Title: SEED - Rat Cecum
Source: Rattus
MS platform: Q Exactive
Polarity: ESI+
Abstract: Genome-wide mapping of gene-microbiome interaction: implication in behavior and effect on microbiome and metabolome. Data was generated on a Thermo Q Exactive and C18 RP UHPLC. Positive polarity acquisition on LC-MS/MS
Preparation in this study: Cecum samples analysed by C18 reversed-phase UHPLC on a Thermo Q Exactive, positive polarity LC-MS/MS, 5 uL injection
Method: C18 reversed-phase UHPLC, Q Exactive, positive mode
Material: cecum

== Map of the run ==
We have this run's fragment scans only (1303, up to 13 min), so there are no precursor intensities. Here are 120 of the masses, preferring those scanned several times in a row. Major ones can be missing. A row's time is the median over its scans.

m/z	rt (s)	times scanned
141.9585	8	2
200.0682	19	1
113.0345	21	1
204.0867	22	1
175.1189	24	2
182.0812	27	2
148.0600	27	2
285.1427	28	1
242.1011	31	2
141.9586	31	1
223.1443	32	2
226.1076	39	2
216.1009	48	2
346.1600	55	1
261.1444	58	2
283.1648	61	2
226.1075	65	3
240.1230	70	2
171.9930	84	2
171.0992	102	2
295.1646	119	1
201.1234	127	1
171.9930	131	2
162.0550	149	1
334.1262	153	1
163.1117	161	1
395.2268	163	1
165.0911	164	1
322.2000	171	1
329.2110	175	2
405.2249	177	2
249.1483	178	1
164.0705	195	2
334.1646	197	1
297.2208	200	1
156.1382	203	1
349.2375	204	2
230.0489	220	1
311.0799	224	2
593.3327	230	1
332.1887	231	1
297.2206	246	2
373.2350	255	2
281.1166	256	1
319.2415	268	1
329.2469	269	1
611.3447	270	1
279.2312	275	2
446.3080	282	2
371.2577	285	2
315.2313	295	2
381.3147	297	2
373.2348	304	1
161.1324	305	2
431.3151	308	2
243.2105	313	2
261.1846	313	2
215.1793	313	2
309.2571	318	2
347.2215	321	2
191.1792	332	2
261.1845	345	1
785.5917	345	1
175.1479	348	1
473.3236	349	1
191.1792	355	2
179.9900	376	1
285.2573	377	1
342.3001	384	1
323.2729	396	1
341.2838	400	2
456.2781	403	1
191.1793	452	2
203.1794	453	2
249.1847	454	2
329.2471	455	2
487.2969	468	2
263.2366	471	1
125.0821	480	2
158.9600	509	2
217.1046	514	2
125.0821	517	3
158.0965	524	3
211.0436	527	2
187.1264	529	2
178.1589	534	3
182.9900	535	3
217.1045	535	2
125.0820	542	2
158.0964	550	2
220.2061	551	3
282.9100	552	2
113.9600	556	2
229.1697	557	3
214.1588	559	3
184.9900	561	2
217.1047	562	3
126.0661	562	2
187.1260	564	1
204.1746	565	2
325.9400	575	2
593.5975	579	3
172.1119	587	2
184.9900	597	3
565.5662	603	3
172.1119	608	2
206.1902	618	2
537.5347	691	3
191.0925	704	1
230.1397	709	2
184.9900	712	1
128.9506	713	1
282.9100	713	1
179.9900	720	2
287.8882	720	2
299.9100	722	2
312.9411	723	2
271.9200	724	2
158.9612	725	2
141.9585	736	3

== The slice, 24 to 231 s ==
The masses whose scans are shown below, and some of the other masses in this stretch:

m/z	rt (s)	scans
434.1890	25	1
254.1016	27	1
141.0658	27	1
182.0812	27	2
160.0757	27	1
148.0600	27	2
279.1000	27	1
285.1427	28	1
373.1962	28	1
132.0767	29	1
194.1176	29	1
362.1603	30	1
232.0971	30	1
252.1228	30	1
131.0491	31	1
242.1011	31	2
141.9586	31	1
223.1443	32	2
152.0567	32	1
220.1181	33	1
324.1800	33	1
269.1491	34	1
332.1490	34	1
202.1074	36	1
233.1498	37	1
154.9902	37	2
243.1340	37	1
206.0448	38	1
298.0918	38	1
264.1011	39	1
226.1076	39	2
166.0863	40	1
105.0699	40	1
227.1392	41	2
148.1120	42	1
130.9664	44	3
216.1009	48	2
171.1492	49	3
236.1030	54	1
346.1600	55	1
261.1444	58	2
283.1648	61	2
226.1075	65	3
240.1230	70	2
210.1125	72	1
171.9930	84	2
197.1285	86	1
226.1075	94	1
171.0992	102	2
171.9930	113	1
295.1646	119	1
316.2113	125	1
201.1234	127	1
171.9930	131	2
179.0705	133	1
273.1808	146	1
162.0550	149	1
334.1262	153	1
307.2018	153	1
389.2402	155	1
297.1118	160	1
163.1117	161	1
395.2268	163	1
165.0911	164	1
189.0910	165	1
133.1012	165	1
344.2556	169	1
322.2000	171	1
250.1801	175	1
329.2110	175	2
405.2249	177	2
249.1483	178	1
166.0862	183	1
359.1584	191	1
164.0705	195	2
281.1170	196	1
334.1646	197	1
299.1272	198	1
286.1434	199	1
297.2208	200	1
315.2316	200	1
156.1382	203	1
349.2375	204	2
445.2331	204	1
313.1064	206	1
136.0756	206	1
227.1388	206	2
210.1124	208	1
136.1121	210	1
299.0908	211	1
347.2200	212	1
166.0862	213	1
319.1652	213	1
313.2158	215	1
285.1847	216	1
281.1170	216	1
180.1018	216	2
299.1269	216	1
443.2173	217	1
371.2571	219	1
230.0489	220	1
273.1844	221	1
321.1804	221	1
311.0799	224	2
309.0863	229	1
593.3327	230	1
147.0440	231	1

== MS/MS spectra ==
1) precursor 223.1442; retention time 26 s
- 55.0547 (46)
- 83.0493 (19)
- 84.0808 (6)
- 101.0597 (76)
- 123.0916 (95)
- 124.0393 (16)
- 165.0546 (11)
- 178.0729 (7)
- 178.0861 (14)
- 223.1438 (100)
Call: The ion is C12H19N2O2+. This scan alone may not settle the call.
Peaks: 55.0547: C4H7+; 83.0493: C5H7O+; 84.0808: C5H10N+; 101.0597: C5H9O2+; 123.0916: C7H11N2+; 124.0393: C6H6NO2+ loss of C6H13N; 178.0861: C10H12NO2+ loss of C2H7N; 223.1438: precursor

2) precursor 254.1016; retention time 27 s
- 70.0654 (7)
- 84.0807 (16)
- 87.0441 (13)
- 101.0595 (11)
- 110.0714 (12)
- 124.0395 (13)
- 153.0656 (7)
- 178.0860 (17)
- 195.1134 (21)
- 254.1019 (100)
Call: Best ion formula, uncertain: C12H16NO5+.
Peaks: 70.0654: C4H8N+; 84.0807: C5H10N+; 87.0441: C4H7O2+; 101.0595: C5H9O2+; 124.0395: C6H6NO2+; 178.0860: C10H12NO2+ loss of C2H4O3; 254.1019: precursor

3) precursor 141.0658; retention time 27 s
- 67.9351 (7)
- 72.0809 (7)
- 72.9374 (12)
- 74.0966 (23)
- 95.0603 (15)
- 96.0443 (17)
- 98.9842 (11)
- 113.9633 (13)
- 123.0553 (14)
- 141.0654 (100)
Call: C6H9N2O2+; most likely C6H8N2O2 as [M+H]+. No structure assigned.

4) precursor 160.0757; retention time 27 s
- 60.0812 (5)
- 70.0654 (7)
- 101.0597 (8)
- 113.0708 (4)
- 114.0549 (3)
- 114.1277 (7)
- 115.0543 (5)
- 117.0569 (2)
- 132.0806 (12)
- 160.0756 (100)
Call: C10H10NO+; most likely C10H9NO as [M+H]+. No structure assigned.

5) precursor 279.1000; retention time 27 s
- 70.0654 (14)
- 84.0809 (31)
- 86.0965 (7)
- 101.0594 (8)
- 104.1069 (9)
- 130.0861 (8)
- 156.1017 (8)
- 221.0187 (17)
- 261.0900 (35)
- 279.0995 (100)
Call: Best ion formula, uncertain: C10H19N2O5S+. Class: Carboxylic acids and derivatives. This scan alone may not settle the call.
Candidates for C10H18N2O5S [M+H]+, with the chance of each: 0.15 gamma-Glutamylmethionine, CSCCC(NC(=O)CCC(N)C(=O)O)C(=O)O; 0.11 Met-Glu, CSCCC(N)C(=O)NC(CCC(=O)O)C(=O)O; 0.74 other
Peaks: 70.0654: C4H8N+; 84.0809: C5H10N+; 86.0965: C5H12N+; 101.0594: C5H9O2+; 104.1069: C5H14NO+; 130.0861: C6H12NO2+; 156.1017: C8H14NO2+; 261.0900: C10H17N2O4S+ loss of H2O; 279.0995: precursor

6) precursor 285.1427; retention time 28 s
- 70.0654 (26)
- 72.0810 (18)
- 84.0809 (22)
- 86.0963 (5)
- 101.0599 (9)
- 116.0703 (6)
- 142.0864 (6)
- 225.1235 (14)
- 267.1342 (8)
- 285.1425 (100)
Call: Fragments with one fitting formula: 142.0864 C7H12NO2+, 116.0703 C5H10NO2+, 101.0599 C5H9O2+, 86.0963 C5H12N+, 84.0809 C5H10N+, 72.0810 C4H10N+, 70.0654 C4H8N+. Commonly read as 86.0963 (leucine or isoleucine immonium), 84.0809 (lysine or pipecolate immonium), 70.0654 (proline immonium), though other structures fit. Ranked ion formulas (unconfirmed): C17H21N2S+ 0.13. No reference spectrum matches.

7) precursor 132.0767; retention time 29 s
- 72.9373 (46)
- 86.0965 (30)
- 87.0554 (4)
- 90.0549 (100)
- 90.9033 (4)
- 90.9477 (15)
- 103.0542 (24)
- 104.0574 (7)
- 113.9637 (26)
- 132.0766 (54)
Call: [M+H]+ of C4H9N3O2, probably Creatine, CN(CC(=O)O)C(=N)N.

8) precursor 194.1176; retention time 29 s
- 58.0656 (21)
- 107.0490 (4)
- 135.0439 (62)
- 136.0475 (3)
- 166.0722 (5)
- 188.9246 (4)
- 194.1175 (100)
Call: Tentatively (4-carboxyphenyl)methyl-trimethylazanium, C[N+](C)(C)Cc1ccc(C(=O)O)cc1 (C11H16NO2, [M]+).
Candidates for C11H16NO2 [M]+, with the chance of each: 0.56 (4-carboxyphenyl)methyl-trimethylazanium, C[N+](C)(C)Cc1ccc(C(=O)O)cc1; 0.06 (3-carboxyphenyl)methyl-trimethylazanium, C[N+](C)(C)Cc1cccc(C(=O)O)c1; 0.38 other
Peaks: 58.0656: C3H8N+; 107.0490: C7H7O+ loss of C4H9NO; 135.0439: C8H7O2+ loss of C3H9N; 194.1175: precursor

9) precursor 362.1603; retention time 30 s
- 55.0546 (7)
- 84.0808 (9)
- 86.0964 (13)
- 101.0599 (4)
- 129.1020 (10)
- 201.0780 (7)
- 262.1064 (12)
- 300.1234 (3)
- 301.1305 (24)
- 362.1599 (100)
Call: Ranked ion formulas (unconfirmed): C19H24NO6+ 0.52. If C19H24NO6+: fragment formulas: 300.1234 C17H18NO4+, 262.1064 C14H16NO4+, 101.0599 C5H9O2+, 55.0546 C4H7+. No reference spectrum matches.

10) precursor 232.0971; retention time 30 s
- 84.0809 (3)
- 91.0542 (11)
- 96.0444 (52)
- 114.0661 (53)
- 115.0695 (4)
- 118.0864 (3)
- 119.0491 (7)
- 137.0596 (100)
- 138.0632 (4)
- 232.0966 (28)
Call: Best ion formula, uncertain: C13H14NO3+.
Candidates for C13H14NO3 [M]+, with the chance of each: 0.18 Oc1ccc[n+](CCc2ccc(O)c(O)c2)c1 (in silico); 0.82 other
Peaks: 91.0542: C7H7+; 96.0444: C5H6NO+; 119.0491: C8H7O+; 137.0596: C8H9O2+ loss of C5H5NO; 232.0966: precursor

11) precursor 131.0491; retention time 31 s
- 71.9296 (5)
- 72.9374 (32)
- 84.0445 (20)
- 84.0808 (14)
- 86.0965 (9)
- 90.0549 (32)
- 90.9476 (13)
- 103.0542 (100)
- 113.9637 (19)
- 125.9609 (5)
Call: Precursor loses CO to 103.0542. Fragments with one fitting formula: 103.0542 C8H7+, 84.0808 C5H10N+. No formula scored well. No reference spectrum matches.

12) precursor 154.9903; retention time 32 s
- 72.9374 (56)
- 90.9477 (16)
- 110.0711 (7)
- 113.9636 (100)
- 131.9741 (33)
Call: Reads as inorganic or metal-containing ion.

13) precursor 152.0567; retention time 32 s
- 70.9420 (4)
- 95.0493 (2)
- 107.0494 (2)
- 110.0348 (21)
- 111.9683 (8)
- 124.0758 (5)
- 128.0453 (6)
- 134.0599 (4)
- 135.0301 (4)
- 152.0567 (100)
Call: The ion is C5H6N5O+.

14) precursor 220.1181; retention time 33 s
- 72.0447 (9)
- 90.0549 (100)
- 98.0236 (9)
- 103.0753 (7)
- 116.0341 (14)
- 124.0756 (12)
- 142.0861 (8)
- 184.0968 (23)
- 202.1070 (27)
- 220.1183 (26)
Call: [M+H]+, C9H17NO5, CC(C)(CO)C(O)C(=O)NCCC(=O)O, pantothenic acid [level 2] A positional isomer or stereoisomer could give the same spectrum.
Peaks: 72.0447: C3H6NO+; 90.0549: C3H8NO2+; 98.0236: C4H4NO2+; 103.0753: C5H11O2+ (piece *C(O)C(C)(C)CO); 116.0341: C4H6NO3+ (piece *C(=O)NCCC(=O)O); 124.0756: C7H10NO+; 142.0861: C7H12NO2+ loss of C2H6O3; 184.0968: C9H14NO3+ loss of 2 H2O; 202.1070: C9H16NO4+ loss of H2O; 220.1183: precursor

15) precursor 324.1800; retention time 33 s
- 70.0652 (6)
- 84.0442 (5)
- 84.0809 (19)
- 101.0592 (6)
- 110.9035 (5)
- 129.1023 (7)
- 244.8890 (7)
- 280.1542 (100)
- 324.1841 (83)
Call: Ranked ion formulas (unconfirmed): C17H26NO5+ 0.78. If C17H26NO5+: fragment formulas: 280.1542 C15H22NO4+, 101.0592 C5H9O2+, 84.0809 C5H10N+, 84.0442 C4H6NO+, 70.0652 C4H8N+. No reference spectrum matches.

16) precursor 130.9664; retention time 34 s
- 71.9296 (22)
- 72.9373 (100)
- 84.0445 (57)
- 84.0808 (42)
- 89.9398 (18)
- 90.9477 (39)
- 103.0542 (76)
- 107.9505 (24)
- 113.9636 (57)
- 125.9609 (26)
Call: Likely iron adduct ion: FeC2H5NO2+.

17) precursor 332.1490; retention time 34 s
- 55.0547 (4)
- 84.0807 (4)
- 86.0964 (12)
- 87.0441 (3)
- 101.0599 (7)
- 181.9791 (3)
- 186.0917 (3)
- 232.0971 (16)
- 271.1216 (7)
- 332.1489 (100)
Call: Best ion formula, uncertain: C18H22NO5+.
Peaks: 55.0547: C4H7+; 84.0807: C5H10N+; 86.0964: C5H12N+; 87.0441: C4H7O2+; 101.0599: C5H9O2+; 186.0917: C12H12NO+; 232.0971: C13H14NO3+; 332.1489: precursor

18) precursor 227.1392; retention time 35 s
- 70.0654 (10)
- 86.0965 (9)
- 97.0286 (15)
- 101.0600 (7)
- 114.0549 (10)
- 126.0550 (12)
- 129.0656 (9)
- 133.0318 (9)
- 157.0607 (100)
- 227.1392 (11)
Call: Tentatively pentobarbital, CCCC(C)C1(CC)C(=O)NC(=O)NC1=O (C11H18N2O3, [M+H]+).
Candidates for C11H18N2O3 [M+H]+, with the chance of each: 0.61 pentobarbital, CCCC(C)C1(CC)C(=O)NC(=O)NC1=O; 0.14 Amobarbital, CCC1(CCC(C)C)C(=O)N=C(O)NC1=O; 0.08 5-ethyl-5-pentan-3-yl-1,3-diazinane-2,4,6-trione, CCC(CC)C1(CC)C(=O)NC(=O)NC1=O; 0.17 other
Peaks: 70.0654: C4H8N+; 86.0965: C5H12N+; 97.0286: C5H5O2+; 101.0600: C5H9O2+; 114.0549: C5H8NO2+; 126.0550: C6H8NO2+; 129.0656: C5H9N2O2+ loss of C6H10O; 157.0607: C6H9N2O3+ loss of C5H10; 227.1392: precursor

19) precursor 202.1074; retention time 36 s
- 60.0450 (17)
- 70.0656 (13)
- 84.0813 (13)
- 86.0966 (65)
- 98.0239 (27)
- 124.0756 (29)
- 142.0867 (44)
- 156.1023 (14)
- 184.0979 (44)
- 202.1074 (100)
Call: Appears at about the same time as scan 14, and together they fit one molecule, C9H17NO5, as [M+H]+ there and [M+H-H2O]+ here. Tentatively pantothenic acid, CC(C)(CO)C(O)C(=O)NCCC(=O)O (C9H17NO5, [M+H-H2O]+). This scan alone may not settle the call.
Candidates for C9H17NO5 [M+H-H2O]+, with the chance of each: 0.51 pantothenic acid, CC(C)(CO)C(O)C(=O)NCCC(=O)O; 0.05 3-[(2,5-dihydroxy-4-methylpentanoyl)amino]propanoic acid, CC(CO)CC(O)C(=O)NCCC(=O)O; 0.44 other
Peaks: 60.0450: C2H6NO+; 70.0656: C4H8N+; 84.0813: C5H10N+; 86.0966: C5H12N+; 98.0239: C4H4NO2+; 124.0756: C7H10NO+ loss of C2H6O3; 142.0867: C7H12NO2+ loss of C2H4O2; 156.1023: C8H14NO2+ loss of CH2O2; 202.1074: precursor

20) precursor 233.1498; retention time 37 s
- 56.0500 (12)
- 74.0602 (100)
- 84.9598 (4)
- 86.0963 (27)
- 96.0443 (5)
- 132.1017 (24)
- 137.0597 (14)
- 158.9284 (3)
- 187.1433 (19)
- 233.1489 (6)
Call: C10H21N2O4+; most likely C10H20N2O4 as [M+H]+. No structure assigned. Class: Carboxylic acids and derivatives.
Peaks: 56.0500: C3H6N+; 74.0602: C3H8NO+; 86.0963: C5H12N+; 96.0443: C5H6NO+; 132.1017: C6H14NO2+; 137.0597: C8H9O2+; 187.1433: C9H19N2O2+ loss of CH2O2; 233.1489: precursor

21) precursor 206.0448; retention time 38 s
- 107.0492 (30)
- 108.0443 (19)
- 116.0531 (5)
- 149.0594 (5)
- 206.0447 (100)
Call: Best ion formula, uncertain: C10H8NO4+. This scan alone may not settle the call.
Candidates for C10H7NO4 [M+H]+, with the chance of each: 0.35 xanthurenic acid, O=C(O)c1cc(O)c2cccc(O)c2n1; 0.65 other
Peaks: 107.0492: C7H7O+ loss of C3HNO3; 108.0443: C6H6NO+ loss of C4H2O3; 206.0447: precursor

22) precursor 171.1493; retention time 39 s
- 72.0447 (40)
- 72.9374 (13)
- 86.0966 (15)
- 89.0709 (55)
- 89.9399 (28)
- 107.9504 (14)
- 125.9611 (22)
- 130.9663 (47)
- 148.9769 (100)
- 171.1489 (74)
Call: Best ion formula, uncertain: C9H19N2O+. Much of the strong signal is not assigned to this ion.

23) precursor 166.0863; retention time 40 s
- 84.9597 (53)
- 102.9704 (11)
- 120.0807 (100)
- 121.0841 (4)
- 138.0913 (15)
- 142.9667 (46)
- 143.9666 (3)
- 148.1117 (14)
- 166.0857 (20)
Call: [M+H]+ of C9H11NO2, probably Phenylalanine, NC(Cc1ccccc1)C(=O)O.

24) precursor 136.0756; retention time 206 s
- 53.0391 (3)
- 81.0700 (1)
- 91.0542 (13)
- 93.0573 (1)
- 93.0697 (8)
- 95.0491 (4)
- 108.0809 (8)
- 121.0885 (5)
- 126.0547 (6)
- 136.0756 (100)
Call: The ion is C8H10NO+.
Peaks: 53.0391: C4H5+ loss of C4H5NO; 81.0700: C6H9+ loss of C2HNO; 91.0542: C7H7+ loss of CH3NO; 93.0697: C7H9+ loss of HNCO; 95.0491: C6H7O+ loss of C2H3N; 108.0809: C7H10N+ loss of CO; 136.0756: precursor

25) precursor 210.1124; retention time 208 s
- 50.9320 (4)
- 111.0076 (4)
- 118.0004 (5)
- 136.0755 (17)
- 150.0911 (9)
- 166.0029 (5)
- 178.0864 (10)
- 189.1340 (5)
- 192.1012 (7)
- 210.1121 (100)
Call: C11H16NO3+; most likely C11H15NO3 as [M+H]+. No structure assigned.
Candidates for C11H15NO3 [M+H]+, with the chance of each: 0.09 methyl 4-acetyl-1,2,5-trimethylpyrrole-3-carboxylate, COC(=O)c1c(C(C)=O)c(C)n(C)c1C; 0.04 methyl multijuguinate, COC(=O)CCCc1ccc(O)c(C)n1; 0.87 other
Peaks: 111.0076: C5H3O3+ loss of C6H13N; 136.0755: C8H10NO+ loss of C3H6O2; 150.0911: C9H12NO+ loss of C2H4O2; 178.0864: C10H12NO2+ loss of CH4O; 192.1012: C11H14NO2+ loss of H2O; 210.1121: precursor

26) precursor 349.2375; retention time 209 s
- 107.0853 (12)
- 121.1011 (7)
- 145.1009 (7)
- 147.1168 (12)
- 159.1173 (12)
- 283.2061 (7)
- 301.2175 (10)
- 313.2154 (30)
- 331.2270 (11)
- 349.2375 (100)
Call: The ion is C21H33O4+.
Peaks: 107.0853: C8H11+; 121.1011: C9H13+; 145.1009: C11H13+; 147.1168: C11H15+; 159.1173: C12H15+; 283.2061: C20H27O+; 313.2154: C21H29O2+ loss of 2 H2O; 331.2270: C21H31O3+ loss of H2O; 349.2375: precursor

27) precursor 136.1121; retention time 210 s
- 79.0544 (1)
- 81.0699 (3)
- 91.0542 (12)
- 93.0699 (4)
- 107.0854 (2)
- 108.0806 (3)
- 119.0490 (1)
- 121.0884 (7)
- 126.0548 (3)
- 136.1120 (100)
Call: The ion is C9H14N+.
Peaks: 79.0544: C6H7+ loss of C3H7N; 81.0699: C6H9+ loss of C3H5N; 91.0542: C7H7+ loss of C2H7N; 93.0699: C7H9+ loss of C2H5N; 107.0854: C8H11+ loss of CH3N; 108.0806: C7H10N+ loss of C2H4; 121.0884: C8H11N+•; 136.1120: precursor

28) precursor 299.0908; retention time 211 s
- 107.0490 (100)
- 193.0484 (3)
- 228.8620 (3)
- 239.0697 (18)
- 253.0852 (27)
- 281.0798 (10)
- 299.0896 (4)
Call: The ion is C17H15O5+.
Peaks: 107.0490: C7H7O+; 239.0697: C15H11O3+ loss of C2H4O2; 253.0852: C16H13O3+ loss of CH2O2; 281.0798: C17H13O4+ loss of H2O; 299.0896: precursor

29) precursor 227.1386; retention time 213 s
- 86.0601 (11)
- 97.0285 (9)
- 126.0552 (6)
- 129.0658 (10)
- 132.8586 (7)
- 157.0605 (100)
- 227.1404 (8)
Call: C11H19N2O3+; most likely C11H18N2O3 as [M+H]+. No structure assigned. Class: Azolidines.
Peaks: 86.0601: C4H8NO+; 97.0285: C5H5O2+; 126.0552: C6H8NO2+; 129.0658: C5H9N2O2+ loss of C6H10O; 157.0605: C6H9N2O3+ loss of C5H10; 227.1404: precursor

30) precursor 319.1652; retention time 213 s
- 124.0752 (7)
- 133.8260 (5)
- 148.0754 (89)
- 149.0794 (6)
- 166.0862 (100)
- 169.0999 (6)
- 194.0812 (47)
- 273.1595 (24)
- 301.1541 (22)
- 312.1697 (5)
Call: C17H23N2O4+; most likely C17H22N2O4 as [M+H]+. No structure assigned.
Peaks: 124.0752: C7H10NO+; 148.0754: C9H10NO+; 166.0862: C9H12NO2+; 194.0812: C10H12NO3+; 273.1595: C16H21N2O2+ loss of CH2O2; 301.1541: C17H21N2O3+ loss of H2O

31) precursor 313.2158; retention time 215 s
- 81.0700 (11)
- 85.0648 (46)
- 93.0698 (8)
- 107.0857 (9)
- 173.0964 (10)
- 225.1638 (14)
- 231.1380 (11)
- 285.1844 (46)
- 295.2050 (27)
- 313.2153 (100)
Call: The ion is C21H29O2+. Class: Steroids and steroid derivatives.
Peaks: 81.0700: C6H9+; 85.0648: C5H9O+; 93.0698: C7H9+; 107.0857: C8H11+; 173.0964: C12H13O+; 225.1638: C17H21+ loss of C4H8O2; 231.1380: C15H19O2+ loss of C6H10; 285.1844: C19H25O2+ loss of C2H4; 295.2050: C21H27O+ loss of H2O; 313.2153: precursor

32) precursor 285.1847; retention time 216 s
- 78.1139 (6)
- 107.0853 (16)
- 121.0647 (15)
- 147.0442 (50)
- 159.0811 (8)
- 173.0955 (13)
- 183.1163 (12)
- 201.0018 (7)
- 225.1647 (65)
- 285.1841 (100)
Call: The ion is C19H25O2+.
Peaks: 107.0853: C8H11+; 121.0647: C8H9O+; 147.0442: C9H7O2+; 159.0811: C11H11O+; 173.0955: C12H13O+; 183.1163: C14H15+; 225.1647: C17H21+ loss of C2H4O2; 285.1841: precursor

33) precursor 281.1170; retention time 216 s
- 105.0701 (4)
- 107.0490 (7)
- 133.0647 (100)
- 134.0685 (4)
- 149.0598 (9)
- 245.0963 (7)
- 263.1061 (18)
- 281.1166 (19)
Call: The ion is C18H17O3+. Class: Furanoid lignans.
Peaks: 105.0701: C8H9+; 107.0490: C7H7O+; 133.0647: C9H9O+; 149.0598: C9H9O2+; 245.0963: C18H13O+ loss of 2 H2O; 263.1061: C18H15O2+ loss of H2O; 281.1166: precursor

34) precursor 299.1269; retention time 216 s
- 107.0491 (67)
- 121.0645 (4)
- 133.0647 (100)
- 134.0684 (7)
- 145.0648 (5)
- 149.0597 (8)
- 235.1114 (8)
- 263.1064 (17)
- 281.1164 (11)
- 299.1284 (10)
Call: Neutral formula C18H18O4 ([M+H]+); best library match Enterolactone, SMILES O=C1OCC(Cc2cccc(O)c2)C1Cc1cccc(O)c1. Class: Lignans, neolignans and related compounds / Furanoid lignans.
Peaks: 107.0491: C7H7O+ (piece *Cc1cccc(O)c1); 121.0645: C8H9O+; 133.0647: C9H9O+; 145.0648: C10H9O+; 149.0597: C9H9O2+; 235.1114: C17H15O+ loss of CH2O2 + H2O; 263.1064: C18H15O2+ loss of 2 H2O; 281.1164: C18H17O3+ loss of H2O; 299.1284: precursor

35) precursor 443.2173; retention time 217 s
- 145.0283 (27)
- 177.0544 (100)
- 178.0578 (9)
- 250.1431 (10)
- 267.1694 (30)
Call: The ion is C24H31N2O6+. Class: Cinnamic acids and derivatives.
Peaks: 145.0283: C9H5O2+; 177.0544: C10H9O3+; 250.1431: C14H20NO3+; 267.1694: C14H23N2O3+

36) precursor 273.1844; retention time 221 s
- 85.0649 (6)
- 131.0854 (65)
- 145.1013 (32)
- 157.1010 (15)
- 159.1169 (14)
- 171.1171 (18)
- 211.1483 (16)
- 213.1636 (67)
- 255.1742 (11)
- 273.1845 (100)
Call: The ion is C18H25O2+.
Candidates for C18H24O2 [M+H]+, with the chance of each: 0.09 CC1(CC(=O)O)CCCC2(C)c3ccccc3CCC12 (in silico); 0.04 COC(=O)C1(C)CCCC2(C)c3ccccc3CCC12; 0.03 Cc1ccc2c(c1)C1(C)CCCC(C)(C(=O)O)C1CC2; 0.84 other
Peaks: 85.0649: C5H9O+; 131.0854: C10H11+; 145.1013: C11H13+; 157.1010: C12H13+; 159.1169: C12H15+; 171.1171: C13H15+; 211.1483: C16H19+ loss of C2H6O2; 213.1636: C16H21+ loss of C2H4O2; 255.1742: C18H23O+ loss of H2O; 273.1845: precursor

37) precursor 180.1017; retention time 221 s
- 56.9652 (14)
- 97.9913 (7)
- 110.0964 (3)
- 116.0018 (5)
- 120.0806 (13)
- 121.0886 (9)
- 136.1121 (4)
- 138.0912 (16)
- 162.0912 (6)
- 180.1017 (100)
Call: The ion is C10H14NO2+.
Peaks: 110.0964: C7H12N+ loss of C3H2O2; 120.0806: C8H10N+ loss of C2H4O2; 121.0886: C8H11N+•; 136.1121: C9H14N+ loss of CO2; 138.0912: C8H12NO+ loss of C2H2O; 162.0912: C10H12NO+ loss of H2O; 180.1017: precursor

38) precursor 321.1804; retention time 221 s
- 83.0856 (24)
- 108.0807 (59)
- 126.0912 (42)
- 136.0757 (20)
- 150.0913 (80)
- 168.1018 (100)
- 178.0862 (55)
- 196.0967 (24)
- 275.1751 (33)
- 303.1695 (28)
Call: C17H25N2O4+; most likely C17H24N2O4 as [M+H]+. No structure assigned.
Peaks: 83.0856: C6H11+; 108.0807: C7H10N+; 126.0912: C7H12NO+; 136.0757: C8H10NO+; 150.0913: C9H12NO+; 168.1018: C9H14NO2+; 178.0862: C10H12NO2+; 196.0967: C10H14NO3+; 275.1751: C16H23N2O2+ loss of CH2O2; 303.1695: C17H23N2O3+ loss of H2O

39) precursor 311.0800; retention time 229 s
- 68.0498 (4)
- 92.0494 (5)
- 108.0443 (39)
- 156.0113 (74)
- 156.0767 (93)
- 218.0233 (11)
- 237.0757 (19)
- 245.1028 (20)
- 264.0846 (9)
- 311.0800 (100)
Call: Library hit: Sulfadimethoxine; C12H14N4O4S; [M+H]+; COc1cc(NS(=O)(=O)c2ccc(N)cc2)nc(OC)n1. The isomer Sulfadoxine (COc1ncnc(NS(=O)(=O)c2ccc(N)cc2)c1OC) fits about as well.
Peaks: 108.0443: C6H6NO+; 156.0113: C6H6NO2S+; 156.0767: C6H10N3O2+; 218.0233: C6H8N3O4S+ loss of C6H7N; 245.1028: C12H13N4O2+ loss of H2O2S; 311.0800: precursor

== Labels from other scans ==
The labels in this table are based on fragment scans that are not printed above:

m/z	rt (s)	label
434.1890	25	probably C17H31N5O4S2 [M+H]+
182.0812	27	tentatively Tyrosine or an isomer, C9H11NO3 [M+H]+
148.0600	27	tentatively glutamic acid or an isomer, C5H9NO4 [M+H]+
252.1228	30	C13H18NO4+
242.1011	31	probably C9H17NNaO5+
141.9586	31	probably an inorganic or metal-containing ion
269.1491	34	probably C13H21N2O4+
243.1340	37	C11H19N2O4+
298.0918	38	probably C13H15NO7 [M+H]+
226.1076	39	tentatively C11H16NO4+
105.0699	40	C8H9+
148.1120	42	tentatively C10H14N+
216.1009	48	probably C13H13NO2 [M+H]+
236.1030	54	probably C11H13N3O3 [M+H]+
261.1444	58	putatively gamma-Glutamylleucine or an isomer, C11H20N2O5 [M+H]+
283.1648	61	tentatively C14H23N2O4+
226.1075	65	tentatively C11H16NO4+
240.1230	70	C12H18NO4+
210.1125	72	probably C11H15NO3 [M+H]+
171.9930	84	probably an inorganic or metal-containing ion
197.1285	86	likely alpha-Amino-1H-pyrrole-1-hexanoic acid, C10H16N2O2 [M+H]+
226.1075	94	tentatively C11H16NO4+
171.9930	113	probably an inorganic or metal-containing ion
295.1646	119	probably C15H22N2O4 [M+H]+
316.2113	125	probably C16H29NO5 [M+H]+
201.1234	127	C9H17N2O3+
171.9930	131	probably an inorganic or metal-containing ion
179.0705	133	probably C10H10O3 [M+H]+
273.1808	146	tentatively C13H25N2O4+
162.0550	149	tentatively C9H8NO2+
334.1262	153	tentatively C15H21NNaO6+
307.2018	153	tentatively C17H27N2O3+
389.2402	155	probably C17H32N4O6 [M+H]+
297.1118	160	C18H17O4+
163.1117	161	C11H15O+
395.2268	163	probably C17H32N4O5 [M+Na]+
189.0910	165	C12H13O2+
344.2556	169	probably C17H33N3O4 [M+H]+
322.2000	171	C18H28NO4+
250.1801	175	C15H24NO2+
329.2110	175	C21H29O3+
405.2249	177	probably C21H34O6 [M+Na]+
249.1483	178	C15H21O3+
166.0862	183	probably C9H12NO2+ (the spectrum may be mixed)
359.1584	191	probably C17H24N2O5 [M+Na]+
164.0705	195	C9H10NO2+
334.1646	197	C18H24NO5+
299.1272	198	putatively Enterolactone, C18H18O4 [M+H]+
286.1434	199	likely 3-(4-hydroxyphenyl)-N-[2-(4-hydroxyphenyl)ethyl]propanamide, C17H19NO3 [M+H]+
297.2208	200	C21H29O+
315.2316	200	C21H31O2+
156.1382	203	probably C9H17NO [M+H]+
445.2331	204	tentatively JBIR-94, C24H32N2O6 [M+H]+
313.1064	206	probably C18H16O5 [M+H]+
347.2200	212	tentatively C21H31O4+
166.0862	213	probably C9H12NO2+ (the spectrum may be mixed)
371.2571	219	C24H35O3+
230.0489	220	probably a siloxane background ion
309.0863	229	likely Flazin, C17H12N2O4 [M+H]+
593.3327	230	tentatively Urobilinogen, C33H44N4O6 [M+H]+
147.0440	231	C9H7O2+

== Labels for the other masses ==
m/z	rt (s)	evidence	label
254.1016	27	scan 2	tentatively C12H16NO5+
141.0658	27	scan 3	probably C6H8N2O2 [M+H]+
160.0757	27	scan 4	probably C10H9NO [M+H]+
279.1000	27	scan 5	tentatively C10H19N2O5S+
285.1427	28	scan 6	no label
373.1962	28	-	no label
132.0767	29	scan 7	likely Creatine, C4H9N3O2 [M+H]+
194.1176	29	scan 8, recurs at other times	tentatively (4-carboxyphenyl)methyl-trimethylazanium, C11H16NO2 [M]+, usually a lab contaminant (perhaps background, or a peak's tail)
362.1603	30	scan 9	no label
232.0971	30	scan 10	tentatively C13H14NO3+
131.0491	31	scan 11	no label
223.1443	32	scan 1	probably C12H19N2O2+
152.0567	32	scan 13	probably C5H6N5O+
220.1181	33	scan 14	putatively pantothenic acid, C9H17NO5 [M+H]+
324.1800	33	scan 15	no label
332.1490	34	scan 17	tentatively C18H22NO5+
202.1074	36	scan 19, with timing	probably [M+H-H2O]+ of the molecule that gives 220.1181 (putatively pantothenic acid)
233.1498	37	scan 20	probably C10H20N2O4 [M+H]+
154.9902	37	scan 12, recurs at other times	probably an inorganic or metal-containing ion (perhaps background, or a peak's tail)
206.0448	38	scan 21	tentatively C10H8NO4+
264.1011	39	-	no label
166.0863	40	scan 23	likely Phenylalanine, C9H11NO2 [M+H]+
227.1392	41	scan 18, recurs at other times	tentatively pentobarbital, C11H18N2O3 [M+H]+ (perhaps background, or a peak's tail)
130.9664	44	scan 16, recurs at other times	probably an iron adduct ion (perhaps background, or a peak's tail)
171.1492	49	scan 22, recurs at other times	tentatively C9H19N2O+ (the spectrum may be mixed) (perhaps background, or a peak's tail)
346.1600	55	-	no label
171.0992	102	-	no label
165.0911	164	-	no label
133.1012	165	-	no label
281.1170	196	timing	probably [M+H-H2O]+ of the molecule that gives 299.1272 (putatively Enterolactone)
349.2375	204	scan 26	C21H33O4+
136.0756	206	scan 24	C8H10NO+
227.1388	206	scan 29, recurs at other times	probably C11H18N2O3 [M+H]+ (perhaps background, or a peak's tail)
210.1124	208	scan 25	probably C11H15NO3 [M+H]+
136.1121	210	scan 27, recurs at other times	C9H14N+ (perhaps background, or a peak's tail)
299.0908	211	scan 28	C17H15O5+
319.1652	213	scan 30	probably C17H22N2O4 [M+H]+
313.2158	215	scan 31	C21H29O2+
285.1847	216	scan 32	C19H25O2+
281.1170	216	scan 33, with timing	probably [M+H-H2O]+ of the molecule that gives 299.1269 (putatively Enterolactone)
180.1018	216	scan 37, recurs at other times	C10H14NO2+ (perhaps background, or a peak's tail)
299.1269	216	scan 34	putatively Enterolactone, C18H18O4 [M+H]+
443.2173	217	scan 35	C24H31N2O6+
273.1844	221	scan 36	C18H25O2+
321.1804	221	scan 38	probably C17H24N2O4 [M+H]+
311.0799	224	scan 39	putatively Sulfadimethoxine or an isomer, C12H14N4O4S [M+H]+, often an added standard

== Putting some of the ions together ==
- At 33 s, 2 masses probably come from one molecule, putatively pantothenic acid (C9H17NO5): 220.1181 [M+H]+ and 202.1074 [M+H-H2O]+.
- At 198 s, 2 masses probably come from one molecule, putatively Enterolactone (C18H18O4): 299.1272 [M+H]+ and 281.1170 [M+H-H2O]+.
- At 216 s, 2 masses probably come from one molecule, putatively Enterolactone (C18H18O4): 299.1269 [M+H]+ and 281.1170 [M+H-H2O]+.